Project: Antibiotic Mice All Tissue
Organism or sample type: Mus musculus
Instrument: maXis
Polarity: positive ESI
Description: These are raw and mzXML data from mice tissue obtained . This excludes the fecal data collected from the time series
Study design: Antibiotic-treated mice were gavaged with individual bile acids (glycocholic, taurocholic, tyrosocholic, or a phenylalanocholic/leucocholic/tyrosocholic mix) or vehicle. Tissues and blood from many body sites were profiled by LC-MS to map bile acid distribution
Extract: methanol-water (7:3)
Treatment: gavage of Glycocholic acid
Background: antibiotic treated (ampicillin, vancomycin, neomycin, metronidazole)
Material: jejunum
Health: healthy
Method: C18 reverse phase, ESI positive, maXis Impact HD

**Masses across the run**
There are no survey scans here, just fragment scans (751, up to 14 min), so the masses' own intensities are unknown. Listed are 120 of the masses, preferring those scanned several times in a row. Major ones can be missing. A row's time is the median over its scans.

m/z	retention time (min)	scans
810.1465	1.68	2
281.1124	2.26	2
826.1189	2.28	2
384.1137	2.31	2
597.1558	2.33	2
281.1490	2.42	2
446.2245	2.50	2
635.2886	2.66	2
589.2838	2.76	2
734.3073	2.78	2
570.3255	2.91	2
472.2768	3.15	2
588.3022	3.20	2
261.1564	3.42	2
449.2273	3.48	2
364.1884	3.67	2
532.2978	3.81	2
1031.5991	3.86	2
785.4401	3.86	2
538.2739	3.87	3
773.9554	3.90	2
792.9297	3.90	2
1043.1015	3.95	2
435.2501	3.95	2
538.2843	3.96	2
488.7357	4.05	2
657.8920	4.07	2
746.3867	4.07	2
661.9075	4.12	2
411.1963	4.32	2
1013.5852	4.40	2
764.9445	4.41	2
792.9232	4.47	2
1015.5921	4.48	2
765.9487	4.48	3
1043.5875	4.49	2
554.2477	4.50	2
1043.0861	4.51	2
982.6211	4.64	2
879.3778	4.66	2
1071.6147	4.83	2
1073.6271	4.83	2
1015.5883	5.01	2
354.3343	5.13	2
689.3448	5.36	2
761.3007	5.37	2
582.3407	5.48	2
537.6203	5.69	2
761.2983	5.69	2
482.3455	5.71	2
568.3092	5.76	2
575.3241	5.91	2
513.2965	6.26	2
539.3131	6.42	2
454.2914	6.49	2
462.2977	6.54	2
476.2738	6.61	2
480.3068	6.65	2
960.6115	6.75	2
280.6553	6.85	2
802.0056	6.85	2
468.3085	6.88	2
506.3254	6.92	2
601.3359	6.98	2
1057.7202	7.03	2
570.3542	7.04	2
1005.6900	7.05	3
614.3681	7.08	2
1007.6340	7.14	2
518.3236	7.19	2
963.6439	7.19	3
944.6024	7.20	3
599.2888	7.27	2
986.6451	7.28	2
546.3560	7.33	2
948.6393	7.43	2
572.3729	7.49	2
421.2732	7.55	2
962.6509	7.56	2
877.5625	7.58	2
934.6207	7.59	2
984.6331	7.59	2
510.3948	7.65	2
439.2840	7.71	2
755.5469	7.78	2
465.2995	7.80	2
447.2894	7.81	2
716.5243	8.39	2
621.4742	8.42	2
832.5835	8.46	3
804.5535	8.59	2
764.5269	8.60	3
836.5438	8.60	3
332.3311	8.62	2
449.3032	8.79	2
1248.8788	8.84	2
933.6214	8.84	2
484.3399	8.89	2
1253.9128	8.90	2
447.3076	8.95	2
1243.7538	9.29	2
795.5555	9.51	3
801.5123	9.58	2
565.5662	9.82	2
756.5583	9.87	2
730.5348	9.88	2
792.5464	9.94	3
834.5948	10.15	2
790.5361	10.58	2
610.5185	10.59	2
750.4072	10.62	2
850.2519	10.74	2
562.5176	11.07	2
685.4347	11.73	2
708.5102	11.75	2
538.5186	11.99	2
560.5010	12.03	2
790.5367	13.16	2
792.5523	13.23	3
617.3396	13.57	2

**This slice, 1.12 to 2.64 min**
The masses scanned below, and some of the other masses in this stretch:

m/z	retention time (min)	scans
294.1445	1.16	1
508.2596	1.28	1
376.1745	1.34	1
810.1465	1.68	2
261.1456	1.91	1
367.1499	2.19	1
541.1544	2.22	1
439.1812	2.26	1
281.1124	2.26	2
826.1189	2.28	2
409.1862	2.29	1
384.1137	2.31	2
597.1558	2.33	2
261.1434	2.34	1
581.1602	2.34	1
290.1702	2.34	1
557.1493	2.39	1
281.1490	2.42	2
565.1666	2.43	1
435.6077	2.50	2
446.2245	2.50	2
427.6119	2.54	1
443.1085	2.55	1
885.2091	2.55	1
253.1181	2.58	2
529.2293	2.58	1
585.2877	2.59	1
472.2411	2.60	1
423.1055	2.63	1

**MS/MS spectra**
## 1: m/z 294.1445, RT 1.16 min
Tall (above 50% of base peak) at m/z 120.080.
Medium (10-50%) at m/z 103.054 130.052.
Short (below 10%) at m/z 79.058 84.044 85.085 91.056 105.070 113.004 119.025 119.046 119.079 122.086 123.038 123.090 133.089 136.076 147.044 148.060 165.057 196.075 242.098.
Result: Likely formula C14H19N3O4 ([M+H]+, ion C14H20N3O4+). Estimated probability 0.98.
Assigned peaks: 84.044 = C4H6NO+; 103.054 = C8H7+ (loss of C6H13N3O4); 105.070 = C8H9+ (loss of C6H11N3O4); 119.046 = C3H7N2O3+ (loss of C11H13NO); 120.080 = C8H10N+ (loss of C6H10N2O4); 136.076 = C8H10NO+ (loss of C6H10N2O3); 147.044 = C9H7O2+ (loss of C5H13N3O2); 148.060 = C5H10NO4+ (loss of C9H10N2); 196.075 = C13H10NO+
Structure candidates for C14H19N3O4 [M+H]+, most likely first: 0.22 Phe-Gln, NC(=O)CCC(NC(=O)C(N)Cc1ccccc1)C(=O)O; 0.14 Phe-Gly-Ala, CC(NC(=O)CNC(=O)C(N)Cc1ccccc1)C(=O)O; 0.05 Ala-Phe-Gly, CC(N)C(=O)NC(Cc1ccccc1)C(=O)NCC(=O)O; 0.59 other

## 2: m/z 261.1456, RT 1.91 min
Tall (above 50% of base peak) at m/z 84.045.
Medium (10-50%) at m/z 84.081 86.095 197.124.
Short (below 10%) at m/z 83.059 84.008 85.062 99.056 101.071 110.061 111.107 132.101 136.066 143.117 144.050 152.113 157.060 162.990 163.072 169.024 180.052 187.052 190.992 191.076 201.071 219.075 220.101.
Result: Likely formula C11H20N2O5 ([M+H]+, ion C11H21N2O5+). Estimated probability 0.82.
Assigned peaks: 83.059 = C4H7N2+ (loss of C7H14O5); 84.008 = C3H2NO2+ (loss of C8H19NO3); 84.045 = C4H6NO+ (loss of C7H15NO4); 84.081 = C5H10N+ (loss of C6H11NO5); 86.095 = C5H12N+ (loss of C6H9NO5); 99.056 = C4H7N2O+ (loss of C7H14O4); 101.071 = C4H9N2O+ (loss of C7H12O4); 110.061 = C6H8NO+ (loss of C5H13NO4); 132.101 = C6H14NO2+ (loss of C5H7NO3); 143.117 = C7H15N2O+ (loss of C4H6O4); 157.060 = C6H9N2O3+ (loss of C5H12O2); 163.072 = C5H11N2O4+ (loss of C6H10O)
Structure candidates for C11H20N2O5 [M+H]+, most likely first: 0.05 gamma-Glu-Ile, CCC(C)C(NC(=O)CCC(N)C(=O)O)C(=O)O; 0.04 Glu-Leu, CC(C)CC(NC(=O)C(N)CCC(=O)O)C(=O)O; 0.03 gamma-Glutamylleucine, CC(C)CC(NC(=O)CCC(N)C(=O)O)C(=O)O; 0.88 other

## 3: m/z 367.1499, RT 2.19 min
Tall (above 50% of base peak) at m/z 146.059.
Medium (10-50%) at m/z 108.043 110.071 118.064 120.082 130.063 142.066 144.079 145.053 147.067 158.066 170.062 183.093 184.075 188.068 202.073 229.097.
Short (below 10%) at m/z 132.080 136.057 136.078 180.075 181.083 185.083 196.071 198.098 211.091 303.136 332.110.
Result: Likely 1-beta-D-Glucopyranosyl-L-tryptophan, NC(Cc1cn(C2OC(CO)C(O)C(O)C2O)c2ccccc12)C(=O)O or a close isomer (C17H22N2O7, [M+H]+). Estimated probability 0.79.
Assigned peaks: 108.043 = C6H6NO+; 118.064 = C8H8N+; 120.082 = C8H10N+; 132.080 = C9H10N+; 142.066 = C10H8N+; 144.079 = C10H10N+; 146.059 = C9H8NO+; 181.083 = C5H13N2O5+ (loss of C12H10O2); 183.093 = C12H11N2+ (loss of C5H12O7); 184.075 = C12H10NO+ (loss of C5H13NO6); 198.098 = C6H16NO6+ (loss of C11H7NO); 202.073 = C8H12NO5+ (loss of C9H11NO2); 211.091 = C6H15N2O6+ (loss of C11H8O); 229.097 = C13H13N2O2+ (loss of C4H10O5); 303.136 = C16H19N2O4+ (loss of CH2O2 + H2O); 332.110 = C17H18NO6+ (loss of H2O + NH3)
Structure candidates for C17H22N2O7 [M+H]+, most likely first: 0.31 1-beta-D-Glucopyranosyl-L-tryptophan, NC(Cc1cn(C2OC(CO)C(O)C(O)C2O)c2ccccc12)C(=O)O; 0.25 Tryptophan 2-C-mannoside, NC(Cc1c(C2OC(CO)C(O)C(O)C2O)[nH]c2ccccc12)C(=O)O; 0.05 NC(Cc1c[nH]c2ccccc12)C(=O)OC1C(O)OC(CO)C(O)C1O; 0.03 O=C(O)C(Cc1c[nH]c2ccccc12)NC1OC(CO)C(O)C(O)C1O; 0.36 other

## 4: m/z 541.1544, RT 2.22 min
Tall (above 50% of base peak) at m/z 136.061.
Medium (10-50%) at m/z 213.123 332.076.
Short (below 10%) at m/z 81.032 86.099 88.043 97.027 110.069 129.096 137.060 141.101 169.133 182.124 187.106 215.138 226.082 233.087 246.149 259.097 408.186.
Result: Best ion formula, uncertain: C19H26N8O9P+. Estimated probability 0.56.
Assigned peaks: 81.032 = C5H5O+; 110.069 = C5H8N3+
Structure candidates for C19H25N8O9P [M+H]+, most likely first: 0.40 dCpdA, N=c1ccn(C2CC(OP(=O)(O)OCC3OC(n4cnc5c(N)ncnc54)CC3O)C(CO)O2)c(O)n1; 0.05 dApdC, Nc1ccn(C2CC(O)C(COP(=O)(O)OC3CC(n4cnc5c(N)ncnc54)OC3CO)O2)c(=O)n1; 0.55 other

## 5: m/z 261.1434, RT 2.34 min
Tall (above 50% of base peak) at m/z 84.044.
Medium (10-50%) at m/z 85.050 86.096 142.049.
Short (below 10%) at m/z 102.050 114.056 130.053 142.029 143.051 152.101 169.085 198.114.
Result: Likely gamma-Glutamylleucine, CC(C)CC(NC(=O)CCC(N)C(=O)O)C(=O)O or a close isomer (C11H20N2O5, [M+H]+). Estimated probability 0.86. Class: Carboxylic acids and derivatives.
Assigned peaks: 84.044 = C4H6NO+ (loss of C7H15NO4); 86.096 = C5H12N+ (loss of C6H9NO5); 114.056 = C5H8NO2+ (loss of C6H13NO3); 142.049 = C6H8NO3+ (loss of C5H13NO2); 169.085 = C9H13O3+ (loss of C2H8N2O2); 198.114 = C10H16NO3+ (loss of CH5NO2)
Structure candidates for C11H20N2O5 [M+H]+, most likely first: 0.45 gamma-Glutamylleucine, CC(C)CC(NC(=O)CCC(N)C(=O)O)C(=O)O; 0.05 gamma-Glu-Ile, CCC(C)C(NC(=O)CCC(N)C(=O)O)C(=O)O; 0.04 CC(C)CC(NC(CCC(N)=O)C(=O)O)C(=O)O; 0.03 Glu-Leu, CC(C)CC(NC(=O)C(N)CCC(=O)O)C(=O)O; 0.43 other

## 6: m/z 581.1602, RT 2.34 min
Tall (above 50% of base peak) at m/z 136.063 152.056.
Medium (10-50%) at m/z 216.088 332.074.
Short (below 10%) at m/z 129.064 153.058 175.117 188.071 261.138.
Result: Likely formula C20H25N10O9P ([M+H]+, ion C20H26N10O9P+). Estimated probability 0.77.
Structure candidates for C20H25N10O9P [M+H]+, most likely first: 0.25 Nc1nc2c(ncn2C2CC(O)C(COP(=O)(O)OC3CC(n4cnc5c(N)ncnc54)OC3CO)O2)c(=O)[nH]1; 0.20 Nc1nc2c(ncn2C2CC(O)C(COP(=O)(O)OCC3OC(n4cnc5c(N)ncnc54)CC3O)O2)c(=O)[nH]1; 0.06 Nc1nc2c(ncn2C2CC(OP(=O)(O)OCC3OC(n4cnc5c(N)ncnc54)CC3O)C(CO)O2)c(=O)[nH]1; 0.04 Nc1nc2c(ncn2C2OC(CO)CC2OP(=O)(O)OCC2OC(n3cnc4c(N)ncnc43)CC2O)c(=O)[nH]1; 0.45 other

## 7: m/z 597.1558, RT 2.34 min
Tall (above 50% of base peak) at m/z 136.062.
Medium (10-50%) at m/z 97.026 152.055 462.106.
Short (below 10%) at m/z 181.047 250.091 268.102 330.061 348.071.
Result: [M+H]+ of C20H25N10O10P; a weak lead is Nc1ncnc2c1ncn2C1OC(COP(=O)(O)OC2C(CO)OC(n3cnc4c(N)ncnc43)C2O)C(O)C1O or something close to it. Estimated probability 0.52.
Structure candidates for C20H25N10O10P [M+H]+, most likely first: 0.32 Nc1ncnc2c1ncn2C1OC(COP(=O)(O)OC2C(CO)OC(n3cnc4c(N)ncnc43)C2O)C(O)C1O; 0.10 Nc1ncnc2c1ncn2C1OC(COP(=O)(O)OC2C(O)C(CO)OC2n2cnc3c(N)ncnc32)C(O)C1O; 0.04 Nc1ncnc2c1ncn2C1OC(COP(=O)(O)OCC2OC(n3cnc4c(N)ncnc43)C(O)C2O)C(O)C1O; 0.04 COC1OC(n2cnc3c(N)ncnc32)C(O)C1OP(=O)(O)OCC1OC(n2cnc3c(N)ncnc32)C(O)C1O; 0.50 other

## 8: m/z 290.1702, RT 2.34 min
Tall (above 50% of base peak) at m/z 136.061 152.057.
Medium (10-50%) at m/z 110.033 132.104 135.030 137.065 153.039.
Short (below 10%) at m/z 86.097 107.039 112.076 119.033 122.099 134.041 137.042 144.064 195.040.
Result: Low-mass fragments fit 132.104 C6H14NO2+, 86.097 C5H12N+. No confident formula. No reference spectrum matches.

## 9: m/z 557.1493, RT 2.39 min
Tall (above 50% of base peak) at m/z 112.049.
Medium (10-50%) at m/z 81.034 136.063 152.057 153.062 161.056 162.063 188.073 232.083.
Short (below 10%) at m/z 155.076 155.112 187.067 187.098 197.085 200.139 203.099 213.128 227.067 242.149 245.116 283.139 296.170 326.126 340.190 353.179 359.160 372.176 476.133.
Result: Best ion formula, uncertain: C19H26N8O10P+. Estimated probability 0.59.
Assigned peaks: 81.034 = C5H5O+; 188.073 = C11H10NO2+; 476.133 = C15H23N7O9P+ (loss of C4H3NO)
Structure candidates for C19H25N8O10P [M+H]+, most likely first: 0.23 N=c1ccn(C2CC(OP(=O)(O)OCC3OC(n4cnc5c(O)nc(=N)[nH]c54)CC3O)C(CO)O2)c(O)n1; 0.11 Nc1ccn(C2CC(O)C(COP(=O)(O)OC3CC(n4cnc5c(=O)[nH]c(N)nc54)OC3CO)O2)c(=O)n1; 0.66 other

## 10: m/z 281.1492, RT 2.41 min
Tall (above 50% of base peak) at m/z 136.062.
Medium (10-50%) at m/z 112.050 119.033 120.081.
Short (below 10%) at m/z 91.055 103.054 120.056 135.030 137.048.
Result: Ranked ion formulas (unconfirmed): C14H21N2O4+ 0.87. Top candidate: [M+H]+ of C14H20N2O4. Under C14H21N2O4+: peaks explained: 136.062 C4H10NO4+, 120.081 C8H10N+, 119.033 C4H7O4+, 103.054 C8H7+, 91.055 C7H7+. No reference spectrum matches.

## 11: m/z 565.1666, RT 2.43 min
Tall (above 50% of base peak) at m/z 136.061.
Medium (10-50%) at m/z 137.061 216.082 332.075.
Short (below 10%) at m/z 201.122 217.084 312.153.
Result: Best ion formula, uncertain: C20H26N10O8P+. Estimated probability 0.59.
Assigned peaks: 137.061 = C8H9O2+
Structure candidates for C20H25N10O8P [M+H]+, most likely first: 0.23 dApdA, Nc1ncnc2c1ncn2C1CC(O)C(COP(=O)(O)OC2CC(n3cnc4c(N)ncnc43)OC2CO)O1; 0.09 Nc1ncnc2c1ncn2C1CC(O)C(COP(=O)(O)OCC2OC(n3cnc4c(N)ncnc43)CC2O)O1; 0.08 Nc1ncnc2c1ncn2C1CC(O)C(COP(=O)(O)OC2CC(CO)OC2n2cnc3c(N)ncnc32)O1; 0.07 Cc1cn(C2CC(N=[N+]=[N-])C(COP(=O)(O)OCC3CCC(n4cnc5c(N)ncnc54)O3)O2)c(=O)[nH]c1=O; 0.53 other

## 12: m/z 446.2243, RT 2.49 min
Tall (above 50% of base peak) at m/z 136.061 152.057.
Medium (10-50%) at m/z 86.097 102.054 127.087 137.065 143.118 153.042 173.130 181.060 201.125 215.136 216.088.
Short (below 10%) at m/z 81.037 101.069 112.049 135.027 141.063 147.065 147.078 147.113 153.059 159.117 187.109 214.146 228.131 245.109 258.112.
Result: Low-mass fragments fit 112.049 C4H6N3O+, 102.054 C4H8NO2+, 101.069 C4H9N2O+, 86.097 C5H12N+. No confident formula. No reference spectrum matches.

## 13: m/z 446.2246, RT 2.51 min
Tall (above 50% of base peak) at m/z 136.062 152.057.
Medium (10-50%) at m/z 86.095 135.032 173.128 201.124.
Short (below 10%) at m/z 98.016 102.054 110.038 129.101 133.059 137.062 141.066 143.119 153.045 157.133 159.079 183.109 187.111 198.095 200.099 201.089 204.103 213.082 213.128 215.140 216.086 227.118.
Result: Low-mass fragments fit 102.054 C4H8NO2+, 86.095 C5H12N+. No confident formula. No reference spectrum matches.

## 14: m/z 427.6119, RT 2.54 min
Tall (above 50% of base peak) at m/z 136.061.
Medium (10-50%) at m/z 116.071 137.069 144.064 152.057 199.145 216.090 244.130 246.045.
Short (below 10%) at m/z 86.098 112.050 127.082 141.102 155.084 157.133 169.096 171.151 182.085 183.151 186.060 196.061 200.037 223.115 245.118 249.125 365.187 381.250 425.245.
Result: Low-mass fragments fit 116.071 C5H10NO2+, 86.098 C5H12N+. No confident formula. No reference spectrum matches.

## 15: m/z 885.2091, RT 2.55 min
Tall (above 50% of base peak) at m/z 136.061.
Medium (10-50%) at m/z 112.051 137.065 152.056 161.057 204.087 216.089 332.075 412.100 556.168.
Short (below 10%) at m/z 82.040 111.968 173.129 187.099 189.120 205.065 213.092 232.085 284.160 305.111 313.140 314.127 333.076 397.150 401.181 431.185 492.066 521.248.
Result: Best ion formula, uncertain: C30H39N12O16P2+. Estimated probability 0.59.
Assigned peaks: 173.129 = C8H17N2O2+
Structure candidates for C30H38N12O16P2 [M+H]+, most likely first: 0.23 Cc1cn(C2CC(OP(=O)(O)OCC3OC(n4cnc5c(N)ncnc54)CC3OP(=O)(O)OCC3OC(n4cnc5c(=O)[nH]c(N)nc54)CC3O)C(CO)O2)c(=O)[nH]c1=O; 0.11 Cc1cn(C2CC(OP(=O)(O)OCC3OC(n4cnc5c(=O)[nH]c(N)nc54)CC3OP(=O)(O)OCC3OC(n4cnc5c(N)ncnc54)CC3O)C(CO)O2)c(=O)[nH]c1=O; 0.11 Cc1cn(C2CC(O)C(COP(=O)(O)OC3CC(n4cnc5c(=O)[nH]c(N)nc54)OC3COP(=O)(O)OC3CC(n4cnc5c(N)ncnc54)OC3CO)O2)c(=O)[nH]c1=O; 0.08 Cc1cn(C2CC(O)C(COP(=O)(O)OC3CC(n4cnc5c(N)ncnc54)OC3COP(=O)(O)OC3CC(n4cnc5c(=O)[nH]c(N)nc54)OC3CO)O2)c(=O)[nH]c1=O; 0.05 Cc1cn(C2CC(OP(=O)(O)OCC3OC(n4cnc5c(=O)[nH]c(N)nc54)CC3O)C(COP(=O)(O)OC3CC(n4cnc5c(N)ncnc54)OC3CO)O2)c(=O)[nH]c1=O; 0.42 other

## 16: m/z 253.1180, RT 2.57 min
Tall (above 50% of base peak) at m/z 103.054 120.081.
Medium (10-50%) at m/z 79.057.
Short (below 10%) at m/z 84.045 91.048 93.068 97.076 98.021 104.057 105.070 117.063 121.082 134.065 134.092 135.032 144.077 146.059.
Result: [M+H]+ of C12H16N2O4; a weak lead is H-Phe-Ser-OH, NC(Cc1ccccc1)C(=O)NC(CO)C(=O)O or something close to it. Estimated probability 0.52.
Assigned peaks: 84.045 = C4H6NO+ (loss of C8H11NO3); 91.048 = C2H7N2O2+ (loss of C10H10O2); 97.076 = C5H9N2+ (loss of C7H8O4); 103.054 = C8H7+ (loss of C4H10N2O4); 105.070 = C8H9+ (loss of C4H8N2O4); 120.081 = C8H10N+ (loss of C4H7NO4); 146.059 = C9H8NO+ (loss of C3H9NO3)
Structure candidates for C12H16N2O4 [M+H]+, most likely first: 0.41 H-Phe-Ser-OH, NC(Cc1ccccc1)C(=O)NC(CO)C(=O)O; 0.59 other

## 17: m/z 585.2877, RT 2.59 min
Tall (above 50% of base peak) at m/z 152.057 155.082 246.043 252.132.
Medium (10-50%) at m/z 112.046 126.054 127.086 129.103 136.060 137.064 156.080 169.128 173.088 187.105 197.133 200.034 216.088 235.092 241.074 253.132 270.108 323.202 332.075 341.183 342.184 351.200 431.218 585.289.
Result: Best ion formula, uncertain: C25H41N6O10+. This scan alone may not settle the call. Estimated probability 0.72.
Assigned peaks: 126.054 = C6H8NO2+; 127.086 = C6H11N2O+; 129.103 = C6H13N2O+; 136.060 = C4H10NO4+; 152.057 = C5H6N5O+; 155.082 = C7H11N2O2+; 156.080 = C11H10N+; 197.133 = C15H17+; 200.034 = C11H6NO3+; 253.132 = C16H17N2O+; 270.108 = C11H16N3O5+; 332.075 = C11H14N3O9+; 585.289 = C25H41N6O10+ (precursor)
Structure candidates for C25H40N6O10 [M+H]+, most likely first: 0.12 CC(C)C(NC(=O)C1CCCN1C(=O)C1CCCN1C(=O)CN)C(=O)NC(CO)C(=O)NC(CCC(=O)O)C(=O)O (in silico); 0.88 other

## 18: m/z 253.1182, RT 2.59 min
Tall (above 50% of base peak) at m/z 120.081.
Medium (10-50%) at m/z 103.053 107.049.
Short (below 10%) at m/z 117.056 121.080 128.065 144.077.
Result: [M+H]+ of C12H16N2O4; a weak lead is H-Phe-Ser-OH, NC(Cc1ccccc1)C(=O)NC(CO)C(=O)O or something close to it. Estimated probability 0.52.
Assigned peaks: 103.053 = C8H7+ (loss of C4H10N2O4); 107.049 = C7H7O+ (loss of C5H10N2O3); 117.056 = C5H9O3+ (loss of C7H8N2O); 120.081 = C8H10N+ (loss of C4H7NO4)
Structure candidates for C12H16N2O4 [M+H]+, most likely first: 0.42 H-Phe-Ser-OH, NC(Cc1ccccc1)C(=O)NC(CO)C(=O)O; 0.58 other

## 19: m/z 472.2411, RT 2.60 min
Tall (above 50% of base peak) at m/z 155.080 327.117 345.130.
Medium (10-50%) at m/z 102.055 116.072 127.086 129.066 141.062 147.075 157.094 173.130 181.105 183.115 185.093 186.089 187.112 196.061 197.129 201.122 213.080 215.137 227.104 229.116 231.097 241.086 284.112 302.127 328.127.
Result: Low-mass fragments fit 116.072 C5H10NO2+, 102.055 C4H8NO2+. No confident formula. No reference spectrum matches.

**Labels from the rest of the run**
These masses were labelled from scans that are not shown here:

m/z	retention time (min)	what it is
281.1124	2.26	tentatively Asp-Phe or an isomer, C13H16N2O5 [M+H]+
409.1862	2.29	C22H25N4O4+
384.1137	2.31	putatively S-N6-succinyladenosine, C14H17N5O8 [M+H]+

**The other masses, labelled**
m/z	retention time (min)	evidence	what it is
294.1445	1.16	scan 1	probably C14H19N3O4 [M+H]+
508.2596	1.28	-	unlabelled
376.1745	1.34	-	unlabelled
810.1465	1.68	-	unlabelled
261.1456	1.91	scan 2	probably C11H20N2O5 [M+H]+
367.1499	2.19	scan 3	likely 1-beta-D-Glucopyranosyl-L-tryptophan or an isomer, C17H22N2O7 [M+H]+
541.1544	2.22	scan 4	tentatively C19H26N8O9P+
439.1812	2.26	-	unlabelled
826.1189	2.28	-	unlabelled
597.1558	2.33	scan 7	tentatively Nc1ncnc2c1ncn2C1OC(COP(=O)(O)OC2C(CO)OC(n3cnc4c(N)ncnc43)C2O)C(O)C1O or an isomer, C20H25N10O10P [M+H]+
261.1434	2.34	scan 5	likely gamma-Glutamylleucine or an isomer, C11H20N2O5 [M+H]+
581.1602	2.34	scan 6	probably C20H25N10O9P [M+H]+
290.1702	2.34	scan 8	unlabelled
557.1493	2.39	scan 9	tentatively C19H26N8O10P+
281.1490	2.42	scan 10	unlabelled
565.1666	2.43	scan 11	tentatively C20H26N10O8P+
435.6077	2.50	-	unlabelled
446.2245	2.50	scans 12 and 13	unlabelled
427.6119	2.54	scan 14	unlabelled
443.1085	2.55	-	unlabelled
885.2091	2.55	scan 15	tentatively C30H39N12O16P2+
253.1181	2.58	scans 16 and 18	tentatively H-Phe-Ser-OH or an isomer, C12H16N2O4 [M+H]+
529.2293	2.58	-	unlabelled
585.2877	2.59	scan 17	tentatively C25H41N6O10+
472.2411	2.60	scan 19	unlabelled
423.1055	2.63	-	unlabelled